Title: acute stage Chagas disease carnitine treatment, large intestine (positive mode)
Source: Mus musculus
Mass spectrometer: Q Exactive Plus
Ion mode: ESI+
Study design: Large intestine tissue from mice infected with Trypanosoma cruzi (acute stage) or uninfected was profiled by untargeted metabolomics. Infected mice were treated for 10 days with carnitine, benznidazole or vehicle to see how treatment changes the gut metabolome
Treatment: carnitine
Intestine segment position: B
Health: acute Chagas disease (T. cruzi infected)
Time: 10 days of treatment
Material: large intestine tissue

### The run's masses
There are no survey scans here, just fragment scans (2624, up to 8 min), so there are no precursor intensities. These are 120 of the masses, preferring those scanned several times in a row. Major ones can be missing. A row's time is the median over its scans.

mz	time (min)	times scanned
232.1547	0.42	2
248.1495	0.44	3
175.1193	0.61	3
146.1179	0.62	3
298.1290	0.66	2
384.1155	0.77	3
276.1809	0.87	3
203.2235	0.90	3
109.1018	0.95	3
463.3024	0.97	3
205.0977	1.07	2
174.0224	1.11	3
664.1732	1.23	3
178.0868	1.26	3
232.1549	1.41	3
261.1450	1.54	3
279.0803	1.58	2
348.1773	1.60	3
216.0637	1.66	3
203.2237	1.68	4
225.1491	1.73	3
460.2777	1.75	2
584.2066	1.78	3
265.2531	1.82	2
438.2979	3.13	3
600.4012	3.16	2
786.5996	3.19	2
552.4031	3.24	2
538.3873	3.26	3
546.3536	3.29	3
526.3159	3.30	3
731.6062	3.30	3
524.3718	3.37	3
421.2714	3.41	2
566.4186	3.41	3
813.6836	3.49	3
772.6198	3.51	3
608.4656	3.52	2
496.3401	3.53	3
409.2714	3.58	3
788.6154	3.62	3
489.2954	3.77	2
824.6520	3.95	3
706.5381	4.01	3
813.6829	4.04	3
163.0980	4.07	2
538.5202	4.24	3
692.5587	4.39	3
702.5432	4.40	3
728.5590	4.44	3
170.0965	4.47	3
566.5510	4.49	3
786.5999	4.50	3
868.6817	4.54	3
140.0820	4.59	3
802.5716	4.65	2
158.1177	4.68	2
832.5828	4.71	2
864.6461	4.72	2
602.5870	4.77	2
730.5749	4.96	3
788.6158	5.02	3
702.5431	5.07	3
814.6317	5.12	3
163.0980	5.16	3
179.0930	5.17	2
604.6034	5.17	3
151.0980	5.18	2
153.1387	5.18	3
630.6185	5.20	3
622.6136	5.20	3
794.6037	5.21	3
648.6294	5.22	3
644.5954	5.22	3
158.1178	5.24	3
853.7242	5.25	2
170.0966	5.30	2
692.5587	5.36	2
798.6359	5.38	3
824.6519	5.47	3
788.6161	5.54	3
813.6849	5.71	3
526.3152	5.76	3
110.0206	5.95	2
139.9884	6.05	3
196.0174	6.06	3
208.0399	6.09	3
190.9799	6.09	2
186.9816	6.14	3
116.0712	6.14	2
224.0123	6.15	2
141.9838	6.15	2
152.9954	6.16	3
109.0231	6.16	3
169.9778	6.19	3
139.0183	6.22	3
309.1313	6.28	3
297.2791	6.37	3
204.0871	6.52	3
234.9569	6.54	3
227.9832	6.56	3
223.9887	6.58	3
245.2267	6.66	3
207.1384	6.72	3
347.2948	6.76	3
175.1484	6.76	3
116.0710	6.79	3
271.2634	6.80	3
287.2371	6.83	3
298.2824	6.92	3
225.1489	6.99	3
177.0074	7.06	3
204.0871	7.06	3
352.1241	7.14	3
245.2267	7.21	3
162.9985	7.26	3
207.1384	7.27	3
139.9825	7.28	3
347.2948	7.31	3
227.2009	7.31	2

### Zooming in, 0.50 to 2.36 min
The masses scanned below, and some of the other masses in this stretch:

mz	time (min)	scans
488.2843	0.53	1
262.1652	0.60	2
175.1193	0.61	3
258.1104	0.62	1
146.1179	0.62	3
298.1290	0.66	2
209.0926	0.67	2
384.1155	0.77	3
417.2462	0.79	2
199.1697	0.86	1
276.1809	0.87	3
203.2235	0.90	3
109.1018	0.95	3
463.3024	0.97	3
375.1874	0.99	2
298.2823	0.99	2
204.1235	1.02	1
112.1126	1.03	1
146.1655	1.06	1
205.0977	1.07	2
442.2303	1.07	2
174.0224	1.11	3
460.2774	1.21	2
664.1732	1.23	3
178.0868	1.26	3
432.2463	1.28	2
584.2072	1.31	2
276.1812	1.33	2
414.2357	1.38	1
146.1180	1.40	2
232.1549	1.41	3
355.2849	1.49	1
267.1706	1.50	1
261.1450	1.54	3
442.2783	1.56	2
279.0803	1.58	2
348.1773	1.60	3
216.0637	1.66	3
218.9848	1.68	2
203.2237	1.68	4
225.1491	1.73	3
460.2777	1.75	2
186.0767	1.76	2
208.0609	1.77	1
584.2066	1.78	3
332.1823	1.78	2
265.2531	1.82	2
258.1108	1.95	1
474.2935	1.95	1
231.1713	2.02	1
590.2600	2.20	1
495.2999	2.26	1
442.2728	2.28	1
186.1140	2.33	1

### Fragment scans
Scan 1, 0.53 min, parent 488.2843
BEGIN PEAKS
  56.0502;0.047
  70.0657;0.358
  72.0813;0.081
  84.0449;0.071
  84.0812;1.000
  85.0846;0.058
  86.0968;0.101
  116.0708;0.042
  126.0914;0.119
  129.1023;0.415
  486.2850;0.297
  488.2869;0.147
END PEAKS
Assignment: By mass alone: 86.0968 C5H12N+, 84.0812 C5H10N+, 84.0449 C4H6NO+, 72.0813 C4H10N+, 70.0657 C4H8N+. No confident formula. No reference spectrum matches.

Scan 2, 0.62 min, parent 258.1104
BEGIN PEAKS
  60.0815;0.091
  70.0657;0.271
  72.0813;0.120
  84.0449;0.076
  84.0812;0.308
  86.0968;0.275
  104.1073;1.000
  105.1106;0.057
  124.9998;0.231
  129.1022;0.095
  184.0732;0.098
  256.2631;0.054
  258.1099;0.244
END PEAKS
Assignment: Composition C8H21NO6P+; not identified further. (p = 0.92).
Assigned peaks:
- 258.1099 C8H21NO6P+ (precursor)
- 184.0732 C5H15NO4P+ (C3H6O2 lost)
- 124.9998 C2H6O4P+
- 104.1073 C5H14NO+
- 86.0968 C5H12N+
- 84.0812 C5H10N+
- 84.0449 C4H6NO+
- 72.0813 C4H10N+
- 70.0657 C4H8N+
- 60.0815 C3H10N+

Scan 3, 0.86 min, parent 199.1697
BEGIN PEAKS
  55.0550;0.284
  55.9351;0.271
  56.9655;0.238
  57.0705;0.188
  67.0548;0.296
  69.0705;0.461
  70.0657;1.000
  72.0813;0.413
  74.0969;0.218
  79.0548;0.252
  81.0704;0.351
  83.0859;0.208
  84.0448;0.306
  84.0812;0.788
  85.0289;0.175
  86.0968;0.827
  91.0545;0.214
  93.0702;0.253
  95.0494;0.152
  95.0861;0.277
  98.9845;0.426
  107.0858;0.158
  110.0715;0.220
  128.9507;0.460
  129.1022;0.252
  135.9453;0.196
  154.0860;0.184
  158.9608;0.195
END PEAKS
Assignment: By mass alone: 95.0861 C7H11+, 85.0289 C4H5O2+, 83.0859 C6H11+, 81.0704 C6H9+, 69.0705 C5H9+, 67.0548 C5H7+, 57.0705 C4H9+, 55.0550 C4H7+. No confident formula. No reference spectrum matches.

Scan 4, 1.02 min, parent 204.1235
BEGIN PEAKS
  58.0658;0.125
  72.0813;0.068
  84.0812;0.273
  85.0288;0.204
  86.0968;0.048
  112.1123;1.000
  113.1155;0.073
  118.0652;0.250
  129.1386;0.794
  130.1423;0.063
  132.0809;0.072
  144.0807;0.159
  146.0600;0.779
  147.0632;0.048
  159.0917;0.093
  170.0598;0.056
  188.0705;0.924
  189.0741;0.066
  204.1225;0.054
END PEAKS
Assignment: Composition C9H18NO4+; not identified further. Some main peaks are unassigned, so the spectrum may be mixed.

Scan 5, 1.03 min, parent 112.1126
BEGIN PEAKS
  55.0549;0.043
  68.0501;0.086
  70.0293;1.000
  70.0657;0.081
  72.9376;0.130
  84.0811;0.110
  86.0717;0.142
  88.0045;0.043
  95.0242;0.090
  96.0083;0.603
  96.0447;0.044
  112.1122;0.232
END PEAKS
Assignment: Tentative composition C7H14N+. This spectrum alone may not be enough to confirm it. Some main peaks are unassigned, so the spectrum may be mixed.

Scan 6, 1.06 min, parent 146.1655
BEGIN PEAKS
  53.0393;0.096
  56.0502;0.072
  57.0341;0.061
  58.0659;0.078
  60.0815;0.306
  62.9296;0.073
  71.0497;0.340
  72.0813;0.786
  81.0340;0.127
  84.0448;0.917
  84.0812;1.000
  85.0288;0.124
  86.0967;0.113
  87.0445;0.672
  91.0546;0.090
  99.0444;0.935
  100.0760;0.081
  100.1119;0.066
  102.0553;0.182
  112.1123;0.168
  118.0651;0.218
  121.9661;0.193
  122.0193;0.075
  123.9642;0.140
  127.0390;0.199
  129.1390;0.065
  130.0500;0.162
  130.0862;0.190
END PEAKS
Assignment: Composition C7H20N3+; not identified further. Some main peaks are unassigned, so the spectrum may be mixed.

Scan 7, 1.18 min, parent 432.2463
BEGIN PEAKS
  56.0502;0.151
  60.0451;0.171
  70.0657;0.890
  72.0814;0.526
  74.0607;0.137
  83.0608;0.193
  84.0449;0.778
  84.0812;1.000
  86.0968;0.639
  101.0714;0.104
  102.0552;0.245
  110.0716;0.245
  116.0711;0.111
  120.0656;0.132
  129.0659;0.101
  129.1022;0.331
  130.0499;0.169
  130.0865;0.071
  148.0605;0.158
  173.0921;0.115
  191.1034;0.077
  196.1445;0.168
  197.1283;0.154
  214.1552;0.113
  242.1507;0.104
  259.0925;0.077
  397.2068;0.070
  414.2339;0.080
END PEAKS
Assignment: Likely formula C18H33N5O7 ([M+H]+, ion C18H34N5O7+). (p = 0.98).
Assigned peaks:
- 414.2339 C18H32N5O6+ (H2O lost)
- 259.0925 C10H15N2O6+
- 242.1507 C11H20N3O3+
- 214.1552 C10H20N3O2+
- 197.1283 C10H17N2O2+
- 196.1445 C10H18N3O+
- 191.1034 C7H15N2O4+
- 173.0921 C7H13N2O3+
- 148.0605 C5H10NO4+
- 130.0865 C6H12NO2+
- 130.0499 C5H8NO3+
- 129.1022 C6H13N2O+
- 129.0659 C5H9N2O2+
- 120.0656 C4H10NO3+
- 116.0711 C5H10NO2+
- 110.0716 C5H8N3+
- 102.0552 C4H8NO2+
- 101.0714 C4H9N2O+
- 86.0968 C5H12N+
- 84.0812 C5H10N+
- 84.0449 C4H6NO+
- 83.0608 C4H7N2+
- 74.0607 C3H8NO+
- 72.0814 C4H10N+
- 70.0657 C4H8N+
- 60.0451 C2H6NO+
- 56.0502 C3H6N+
Structure candidates for C18H33N5O7 [M+H]+, most likely first:
- CC(C)CC(NC(=O)C(N)CCC(N)=O)C(=O)NC(C)C(=O)NC(C(=O)O)C(C)O (in silico), p=14%
- CCC(C)C(NC(=O)C(N)CCC(N)=O)C(=O)NC(C)C(=O)NC(C(=O)O)C(C)O (in silico), p=4%
- not listed, p=82%

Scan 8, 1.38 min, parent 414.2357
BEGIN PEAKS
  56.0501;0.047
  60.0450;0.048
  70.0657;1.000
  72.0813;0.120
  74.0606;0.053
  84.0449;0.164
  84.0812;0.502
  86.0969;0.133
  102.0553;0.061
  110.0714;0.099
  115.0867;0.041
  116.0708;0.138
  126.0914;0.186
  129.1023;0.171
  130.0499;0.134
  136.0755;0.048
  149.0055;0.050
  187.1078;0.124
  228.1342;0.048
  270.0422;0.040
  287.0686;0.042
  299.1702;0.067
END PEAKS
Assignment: Likely formula C18H31N5O6 ([M+H]+, ion C18H32N5O6+). (p = 0.90).
Assigned peaks:
- 228.1342 C10H18N3O3+
- 187.1078 C8H15N2O3+
- 136.0755 C8H10NO+
- 130.0499 C5H8NO3+
- 129.1023 C6H13N2O+
- 126.0914 C7H12NO+
- 116.0708 C5H10NO2+
- 115.0867 C5H11N2O+
- 110.0714 C5H8N3+
- 102.0553 C4H8NO2+
- 86.0969 C5H12N+
- 84.0812 C5H10N+
- 84.0449 C4H6NO+
- 74.0606 C3H8NO+
- 72.0813 C4H10N+
- 70.0657 C4H8N+
- 60.0450 C2H6NO+
- 56.0501 C3H6N+

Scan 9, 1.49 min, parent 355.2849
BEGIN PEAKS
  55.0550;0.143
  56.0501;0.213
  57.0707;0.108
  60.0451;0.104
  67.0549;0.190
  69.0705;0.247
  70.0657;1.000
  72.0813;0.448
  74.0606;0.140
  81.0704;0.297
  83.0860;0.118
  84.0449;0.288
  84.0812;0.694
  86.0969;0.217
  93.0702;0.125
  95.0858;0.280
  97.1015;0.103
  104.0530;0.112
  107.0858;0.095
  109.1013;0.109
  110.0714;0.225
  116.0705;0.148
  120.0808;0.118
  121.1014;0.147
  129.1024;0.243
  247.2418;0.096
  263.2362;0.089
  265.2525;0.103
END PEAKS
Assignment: By mass alone: 121.1014 C9H13+, 120.0808 C8H10N+, 116.0705 C5H10NO2+, 110.0714 C5H8N3+, 109.1013 C8H13+, 107.0858 C8H11+, 97.1015 C7H13+, 95.0858 C7H11+, 93.0702 C7H9+, 86.0969 C5H12N+, 84.0812 C5H10N+, 84.0449 C4H6NO+, 83.0860 C6H11+, 81.0704 C6H9+, 74.0606 C3H8NO+, 72.0813 C4H10N+, 70.0657 C4H8N+, 69.0705 C5H9+, 67.0549 C5H7+, 60.0451 C2H6NO+, 57.0707 C4H9+, 56.0501 C3H6N+, 55.0550 C4H7+. No confident formula. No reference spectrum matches.

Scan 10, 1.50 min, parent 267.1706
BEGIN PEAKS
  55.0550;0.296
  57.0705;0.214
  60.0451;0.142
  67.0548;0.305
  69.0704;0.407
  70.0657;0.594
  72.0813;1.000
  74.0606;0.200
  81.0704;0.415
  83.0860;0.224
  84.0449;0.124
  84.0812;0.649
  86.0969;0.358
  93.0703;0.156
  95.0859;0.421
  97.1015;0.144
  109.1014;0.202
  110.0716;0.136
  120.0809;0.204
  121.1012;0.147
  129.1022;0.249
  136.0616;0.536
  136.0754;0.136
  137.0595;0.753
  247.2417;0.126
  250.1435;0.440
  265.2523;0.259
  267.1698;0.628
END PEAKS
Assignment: Likely formula C14H22N2O3 ([M+H]+, ion C14H23N2O3+). (p = 0.75).
Assigned peaks:
- 267.1698 C14H23N2O3+ (precursor)
- 250.1435 C14H20NO3+ (NH3 lost)
- 137.0595 C8H9O2+
- 136.0754 C8H10NO+
- 129.1022 C6H13N2O+
- 121.1012 C9H13+
- 120.0809 C8H10N+
- 109.1014 C8H13+
- 97.1015 C7H13+
- 95.0859 C7H11+
- 93.0703 C7H9+
- 86.0969 C5H12N+
- 84.0812 C5H10N+
- 84.0449 C4H6NO+
- 83.0860 C6H11+
- 81.0704 C6H9+
- 74.0606 C3H8NO+
- 72.0813 C4H10N+
- 70.0657 C4H8N+
- 69.0704 C5H9+
- 67.0548 C5H7+
- 60.0451 C2H6NO+
- 57.0705 C4H9+
- 55.0550 C4H7+
Structure candidates for C14H22N2O3 [M+H]+, most likely first:
- COc1cc(CCC(=O)NCCCCN)ccc1O, p=50%
- not listed, p=50%

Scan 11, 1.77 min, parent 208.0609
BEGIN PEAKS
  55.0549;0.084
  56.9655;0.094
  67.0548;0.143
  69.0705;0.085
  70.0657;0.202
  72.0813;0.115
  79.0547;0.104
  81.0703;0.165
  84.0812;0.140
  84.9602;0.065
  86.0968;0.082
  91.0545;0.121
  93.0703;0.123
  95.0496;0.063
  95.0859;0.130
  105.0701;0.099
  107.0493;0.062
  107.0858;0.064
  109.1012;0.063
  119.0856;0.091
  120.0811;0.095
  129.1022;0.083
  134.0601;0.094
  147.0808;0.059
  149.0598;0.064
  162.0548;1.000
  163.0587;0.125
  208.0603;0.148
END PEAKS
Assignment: Likely formula C10H9NO4 ([M+H]+, ion C10H10NO4+). (p = 0.91).
Assigned peaks:
- 208.0603 C10H10NO4+ (precursor)
- 162.0548 C9H8NO2+ (CH2O2 lost)
- 149.0598 C9H9O2+ (CHNO2 lost)
- 134.0601 C8H8NO+ (C2H2O3 lost)
- 120.0811 C8H10N+ (C2O4 lost)
- 107.0493 C7H7O+
- 105.0701 C8H9+
- 95.0496 C6H7O+
- 93.0703 C7H9+
- 91.0545 C7H7+
- 79.0547 C6H7+
- 67.0548 C5H7+
- 55.0549 C4H7+
Structure candidates for C10H9NO4 [M+H]+, most likely first:
- 2-(6-hydroxy-2-oxo-1,3-dihydroindol-3-yl)acetic acid, O=C(O)CC1C(=O)Nc2cc(O)ccc21, p=23%
- 2-(5-hydroxy-2-oxo-1,3-dihydroindol-3-yl)acetic acid, O=C(O)CC1C(=O)Nc2ccc(O)cc21 (in silico), p=8%
- not listed, p=69%

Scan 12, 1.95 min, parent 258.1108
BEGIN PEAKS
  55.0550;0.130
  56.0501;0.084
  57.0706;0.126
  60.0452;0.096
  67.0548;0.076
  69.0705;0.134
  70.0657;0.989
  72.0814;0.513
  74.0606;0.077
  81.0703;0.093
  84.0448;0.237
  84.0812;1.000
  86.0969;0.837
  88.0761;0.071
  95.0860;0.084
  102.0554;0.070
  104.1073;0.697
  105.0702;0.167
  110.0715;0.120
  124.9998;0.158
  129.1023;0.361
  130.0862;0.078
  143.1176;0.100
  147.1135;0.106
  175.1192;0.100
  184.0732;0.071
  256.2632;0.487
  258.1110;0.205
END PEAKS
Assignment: Composition C8H21NO6P+; not identified further. (p = 0.92).
Assigned peaks:
- 258.1110 C8H21NO6P+ (precursor)
- 184.0732 C5H15NO4P+ (C3H6O2 lost)
- 130.0862 C6H12NO2+
- 124.9998 C2H6O4P+
- 105.0702 C8H9+
- 104.1073 C5H14NO+
- 102.0554 C4H8NO2+
- 95.0860 C7H11+
- 88.0761 C4H10NO+
- 86.0969 C5H12N+
- 84.0812 C5H10N+
- 84.0448 C4H6NO+
- 81.0703 C6H9+
- 74.0606 C3H8NO+
- 72.0814 C4H10N+
- 70.0657 C4H8N+
- 69.0705 C5H9+
- 67.0548 C5H7+
- 60.0452 C2H6NO+
- 57.0706 C4H9+
- 56.0501 C3H6N+
- 55.0550 C4H7+

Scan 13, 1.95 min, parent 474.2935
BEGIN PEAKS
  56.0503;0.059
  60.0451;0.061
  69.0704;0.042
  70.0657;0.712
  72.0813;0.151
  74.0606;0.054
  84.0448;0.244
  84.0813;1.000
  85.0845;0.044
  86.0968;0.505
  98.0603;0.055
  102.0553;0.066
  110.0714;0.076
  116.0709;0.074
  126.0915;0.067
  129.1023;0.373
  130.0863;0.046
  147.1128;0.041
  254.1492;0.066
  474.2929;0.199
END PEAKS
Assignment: Likely formula C21H39N5O7 ([M+H]+, ion C21H40N5O7+). (p = 0.76).
Assigned peaks:
- 474.2929 C21H40N5O7+ (precursor)
- 254.1492 C12H20N3O3+
- 147.1128 C6H15N2O2+
- 130.0863 C6H12NO2+
- 129.1023 C6H13N2O+
- 126.0915 C7H12NO+
- 116.0709 C5H10NO2+
- 110.0714 C5H8N3+
- 102.0553 C4H8NO2+
- 98.0603 C5H8NO+
- 86.0968 C5H12N+
- 84.0813 C5H10N+
- 84.0448 C4H6NO+
- 74.0606 C3H8NO+
- 72.0813 C4H10N+
- 70.0657 C4H8N+
- 69.0704 C5H9+
- 60.0451 C2H6NO+
- 56.0503 C3H6N+

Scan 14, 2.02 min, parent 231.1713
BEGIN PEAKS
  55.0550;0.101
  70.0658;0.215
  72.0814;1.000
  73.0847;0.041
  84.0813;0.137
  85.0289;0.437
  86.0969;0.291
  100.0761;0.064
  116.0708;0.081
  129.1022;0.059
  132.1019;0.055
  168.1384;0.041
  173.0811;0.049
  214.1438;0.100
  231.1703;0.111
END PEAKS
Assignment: Tentative composition C11H23N2O3+. (p = 0.65).
Assigned peaks:
- 231.1703 C11H23N2O3+ (precursor)
- 214.1438 C11H20NO3+ (NH3 lost)
- 168.1384 C10H18NO+ (CH5NO2 lost)
- 132.1019 C6H14NO2+ (C5H9NO lost)
- 129.1022 C6H13N2O+
- 116.0708 C5H10NO2+
- 100.0761 C5H10NO+
- 86.0969 C5H12N+
- 85.0289 C4H5O2+
- 84.0813 C5H10N+
- 72.0814 C4H10N+
- 70.0658 C4H8N+
- 55.0550 C4H7+

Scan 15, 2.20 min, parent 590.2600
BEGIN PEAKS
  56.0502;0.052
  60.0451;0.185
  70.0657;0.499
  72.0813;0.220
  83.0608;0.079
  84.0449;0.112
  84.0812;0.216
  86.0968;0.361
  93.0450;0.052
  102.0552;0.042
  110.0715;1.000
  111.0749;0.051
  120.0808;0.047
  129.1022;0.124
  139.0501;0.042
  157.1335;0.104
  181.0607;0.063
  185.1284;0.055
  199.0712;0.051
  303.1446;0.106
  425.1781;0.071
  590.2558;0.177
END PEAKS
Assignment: Likely formula C26H35N7O9 ([M+H]+, ion C26H36N7O9+). (p = 0.92).
Assigned peaks:
- 590.2558 C26H36N7O9+ (precursor)
- 425.1781 C17H25N6O7+
- 199.0712 C8H11N2O4+
- 185.1284 C9H17N2O2+
- 181.0607 C8H9N2O3+
- 157.1335 C8H17N2O+
- 139.0501 C6H7N2O2+
- 129.1022 C6H13N2O+
- 120.0808 C8H10N+
- 110.0715 C5H8N3+
- 102.0552 C4H8NO2+
- 93.0450 C5H5N2+
- 86.0968 C5H12N+
- 84.0812 C5H10N+
- 84.0449 C4H6NO+
- 83.0608 C4H7N2+
- 72.0813 C4H10N+
- 70.0657 C4H8N+
- 60.0451 C2H6NO+
- 56.0502 C3H6N+
Structure candidates for C26H35N7O9 [M+H]+, most likely first:
- CC(NC(=O)C(NC(=O)C(N)CC(=O)O)C(C)O)C(=O)NC(Cc1cnc[nH]1)C(=O)NC(Cc1ccccc1)C(=O)O (in silico), p=4%
- CC(NC(=O)C(CCC(=O)O)NC(=O)C(N)CO)C(=O)NC(Cc1cnc[nH]1)C(=O)NC(Cc1ccccc1)C(=O)O (in silico), p=3%
- CC(NC(=O)C(CO)NC(=O)C(N)CCC(=O)O)C(=O)NC(Cc1cnc[nH]1)C(=O)NC(Cc1ccccc1)C(=O)O (in silico), p=3%
- not listed, p=90%

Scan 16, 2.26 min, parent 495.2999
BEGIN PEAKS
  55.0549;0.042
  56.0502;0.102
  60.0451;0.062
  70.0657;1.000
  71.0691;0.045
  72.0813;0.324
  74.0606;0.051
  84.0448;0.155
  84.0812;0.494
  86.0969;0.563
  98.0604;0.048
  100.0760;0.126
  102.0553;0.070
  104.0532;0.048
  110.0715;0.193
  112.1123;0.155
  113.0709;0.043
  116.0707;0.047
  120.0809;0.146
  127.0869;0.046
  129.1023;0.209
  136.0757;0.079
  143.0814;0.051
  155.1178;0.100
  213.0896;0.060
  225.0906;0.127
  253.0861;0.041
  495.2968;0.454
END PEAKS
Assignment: Likely formula C28H38N4O4 ([M+H]+, ion C28H39N4O4+). (p = 0.78).
Assigned peaks:
- 495.2968 C28H39N4O4+ (precursor)
- 253.0861 C16H13O3+
- 225.0906 C15H13O2+
- 155.1178 C8H15N2O+
- 143.0814 C6H11N2O2+
- 136.0757 C8H10NO+
- 129.1023 C6H13N2O+
- 127.0869 C6H11N2O+
- 120.0809 C8H10N+
- 116.0707 C5H10NO2+
- 113.0709 C5H9N2O+
- 112.1123 C7H14N+
- 110.0715 C5H8N3+
- 102.0553 C4H8NO2+
- 100.0760 C5H10NO+
- 98.0604 C5H8NO+
- 86.0969 C5H12N+
- 84.0812 C5H10N+
- 84.0448 C4H6NO+
- 74.0606 C3H8NO+
- 72.0813 C4H10N+
- 70.0657 C4H8N+
- 60.0451 C2H6NO+
- 56.0502 C3H6N+
- 55.0549 C4H7+
Structure candidates for C28H38N4O4 [M+H]+, most likely first:
- O=C1CC2NCCCNCCCCN(CCCN1)C(=O)CCc1ccc(O)c(c1)Oc1ccc2cc1 (in silico), p=17%
- not listed, p=83%

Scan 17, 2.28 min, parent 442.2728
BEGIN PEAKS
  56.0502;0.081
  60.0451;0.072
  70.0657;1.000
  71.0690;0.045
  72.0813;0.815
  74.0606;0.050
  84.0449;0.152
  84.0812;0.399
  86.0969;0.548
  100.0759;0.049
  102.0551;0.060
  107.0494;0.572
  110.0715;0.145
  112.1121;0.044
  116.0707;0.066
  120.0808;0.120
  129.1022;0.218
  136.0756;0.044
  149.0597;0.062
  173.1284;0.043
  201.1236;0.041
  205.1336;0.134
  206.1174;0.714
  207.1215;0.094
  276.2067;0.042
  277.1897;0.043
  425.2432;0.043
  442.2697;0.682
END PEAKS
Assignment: Likely formula C25H35N3O4 ([M+H]+, ion C25H36N3O4+). (p = 0.82).
Assigned peaks:
- 442.2697 C25H36N3O4+ (precursor)
- 425.2432 C25H33N2O4+ (NH3 lost)
- 276.2067 C16H26N3O+
- 206.1174 C12H16NO2+
- 205.1336 C12H17N2O+
- 201.1236 C9H17N2O3+
- 173.1284 C8H17N2O2+
- 149.0597 C9H9O2+
- 136.0756 C8H10NO+
- 129.1022 C6H13N2O+
- 120.0808 C8H10N+
- 116.0707 C5H10NO2+
- 112.1121 C7H14N+
- 110.0715 C5H8N3+
- 107.0494 C7H7O+
- 102.0551 C4H8NO2+
- 100.0759 C5H10NO+
- 86.0969 C5H12N+
- 84.0812 C5H10N+
- 84.0449 C4H6NO+
- 74.0606 C3H8NO+
- 72.0813 C4H10N+
- 70.0657 C4H8N+
- 60.0451 C2H6NO+
- 56.0502 C3H6N+
Structure candidates for C25H35N3O4 [M+H]+, most likely first:
- NCCCCN(CCCNC(=O)CCc1ccc(O)cc1)C(=O)CCc1ccc(O)cc1 (in silico), p=9%
- O=C(CCc1ccc(O)cc1)NCCCCNCCCNC(=O)CCc1ccc(O)cc1 (in silico), p=5%
- not listed, p=86%

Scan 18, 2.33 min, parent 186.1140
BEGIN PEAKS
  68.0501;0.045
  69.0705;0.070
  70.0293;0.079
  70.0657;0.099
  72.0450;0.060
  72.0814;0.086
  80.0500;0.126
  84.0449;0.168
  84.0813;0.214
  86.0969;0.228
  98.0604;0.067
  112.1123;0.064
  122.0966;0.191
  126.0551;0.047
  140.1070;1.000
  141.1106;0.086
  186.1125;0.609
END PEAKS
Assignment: Composition C9H16NO3+; not identified further. (p = 1.00).
Assigned peaks:
- 186.1125 C9H16NO3+ (precursor)
- 140.1070 C8H14NO+ (CH2O2 lost)
- 126.0551 C6H8NO2+ (C3H8O lost)
- 122.0966 C8H12N+ (CH2O2 + H2O lost)
- 112.1123 C7H14N+ (C2H2O3 lost)
- 98.0604 C5H8NO+ (C4H8O2 lost)
- 86.0969 C5H12N+
- 84.0813 C5H10N+
- 84.0449 C4H6NO+
- 80.0500 C5H6N+
- 72.0814 C4H10N+
- 72.0450 C3H6NO+
- 70.0657 C4H8N+
- 70.0293 C3H4NO+
- 69.0705 C5H9+
- 68.0501 C4H6N+

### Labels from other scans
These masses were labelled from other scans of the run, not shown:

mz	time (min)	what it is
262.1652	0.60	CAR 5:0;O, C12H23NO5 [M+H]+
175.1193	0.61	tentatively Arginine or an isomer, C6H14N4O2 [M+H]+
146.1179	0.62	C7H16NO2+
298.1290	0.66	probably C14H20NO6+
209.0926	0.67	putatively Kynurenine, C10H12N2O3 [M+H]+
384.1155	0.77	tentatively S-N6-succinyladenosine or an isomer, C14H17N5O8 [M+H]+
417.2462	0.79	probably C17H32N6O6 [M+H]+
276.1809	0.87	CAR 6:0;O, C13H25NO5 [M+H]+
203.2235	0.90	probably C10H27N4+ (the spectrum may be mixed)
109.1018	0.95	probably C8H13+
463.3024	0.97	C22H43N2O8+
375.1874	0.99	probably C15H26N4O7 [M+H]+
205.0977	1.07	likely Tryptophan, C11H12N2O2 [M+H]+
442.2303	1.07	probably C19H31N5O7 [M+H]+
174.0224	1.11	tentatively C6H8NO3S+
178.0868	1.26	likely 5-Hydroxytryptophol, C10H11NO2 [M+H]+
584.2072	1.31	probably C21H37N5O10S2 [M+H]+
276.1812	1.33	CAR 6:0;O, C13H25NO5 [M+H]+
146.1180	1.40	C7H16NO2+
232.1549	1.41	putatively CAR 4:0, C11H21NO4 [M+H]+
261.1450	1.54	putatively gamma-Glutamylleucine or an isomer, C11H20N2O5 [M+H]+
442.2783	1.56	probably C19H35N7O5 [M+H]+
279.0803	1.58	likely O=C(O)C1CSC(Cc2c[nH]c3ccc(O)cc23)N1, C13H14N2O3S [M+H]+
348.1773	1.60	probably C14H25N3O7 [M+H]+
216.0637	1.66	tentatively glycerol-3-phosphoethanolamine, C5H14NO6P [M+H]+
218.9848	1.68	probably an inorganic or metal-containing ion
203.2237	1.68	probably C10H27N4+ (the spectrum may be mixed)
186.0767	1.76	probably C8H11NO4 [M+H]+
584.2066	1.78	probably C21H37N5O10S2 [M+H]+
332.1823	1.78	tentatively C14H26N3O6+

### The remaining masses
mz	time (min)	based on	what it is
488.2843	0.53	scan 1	unassigned
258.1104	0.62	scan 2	C8H21NO6P+
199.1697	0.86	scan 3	unassigned
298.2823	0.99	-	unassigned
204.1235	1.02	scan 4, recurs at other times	probably C9H18NO4+ (the spectrum may be mixed) (perhaps background, or a peak's tail)
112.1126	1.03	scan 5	tentatively C7H14N+ (the spectrum may be mixed)
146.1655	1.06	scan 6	probably C7H20N3+ (the spectrum may be mixed)
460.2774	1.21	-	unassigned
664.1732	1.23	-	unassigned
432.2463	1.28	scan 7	probably C18H33N5O7 [M+H]+
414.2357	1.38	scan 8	probably C18H31N5O6 [M+H]+
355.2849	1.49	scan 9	unassigned
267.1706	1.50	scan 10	probably C14H22N2O3 [M+H]+
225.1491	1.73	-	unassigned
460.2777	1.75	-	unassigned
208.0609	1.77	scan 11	probably C10H9NO4 [M+H]+
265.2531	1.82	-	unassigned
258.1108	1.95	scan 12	C8H21NO6P+
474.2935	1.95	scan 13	probably C21H39N5O7 [M+H]+
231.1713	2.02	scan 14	tentatively C11H23N2O3+
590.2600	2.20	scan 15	probably C26H35N7O9 [M+H]+
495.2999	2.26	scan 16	probably C28H38N4O4 [M+H]+
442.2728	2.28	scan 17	probably C25H35N3O4 [M+H]+
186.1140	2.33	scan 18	C9H16NO3+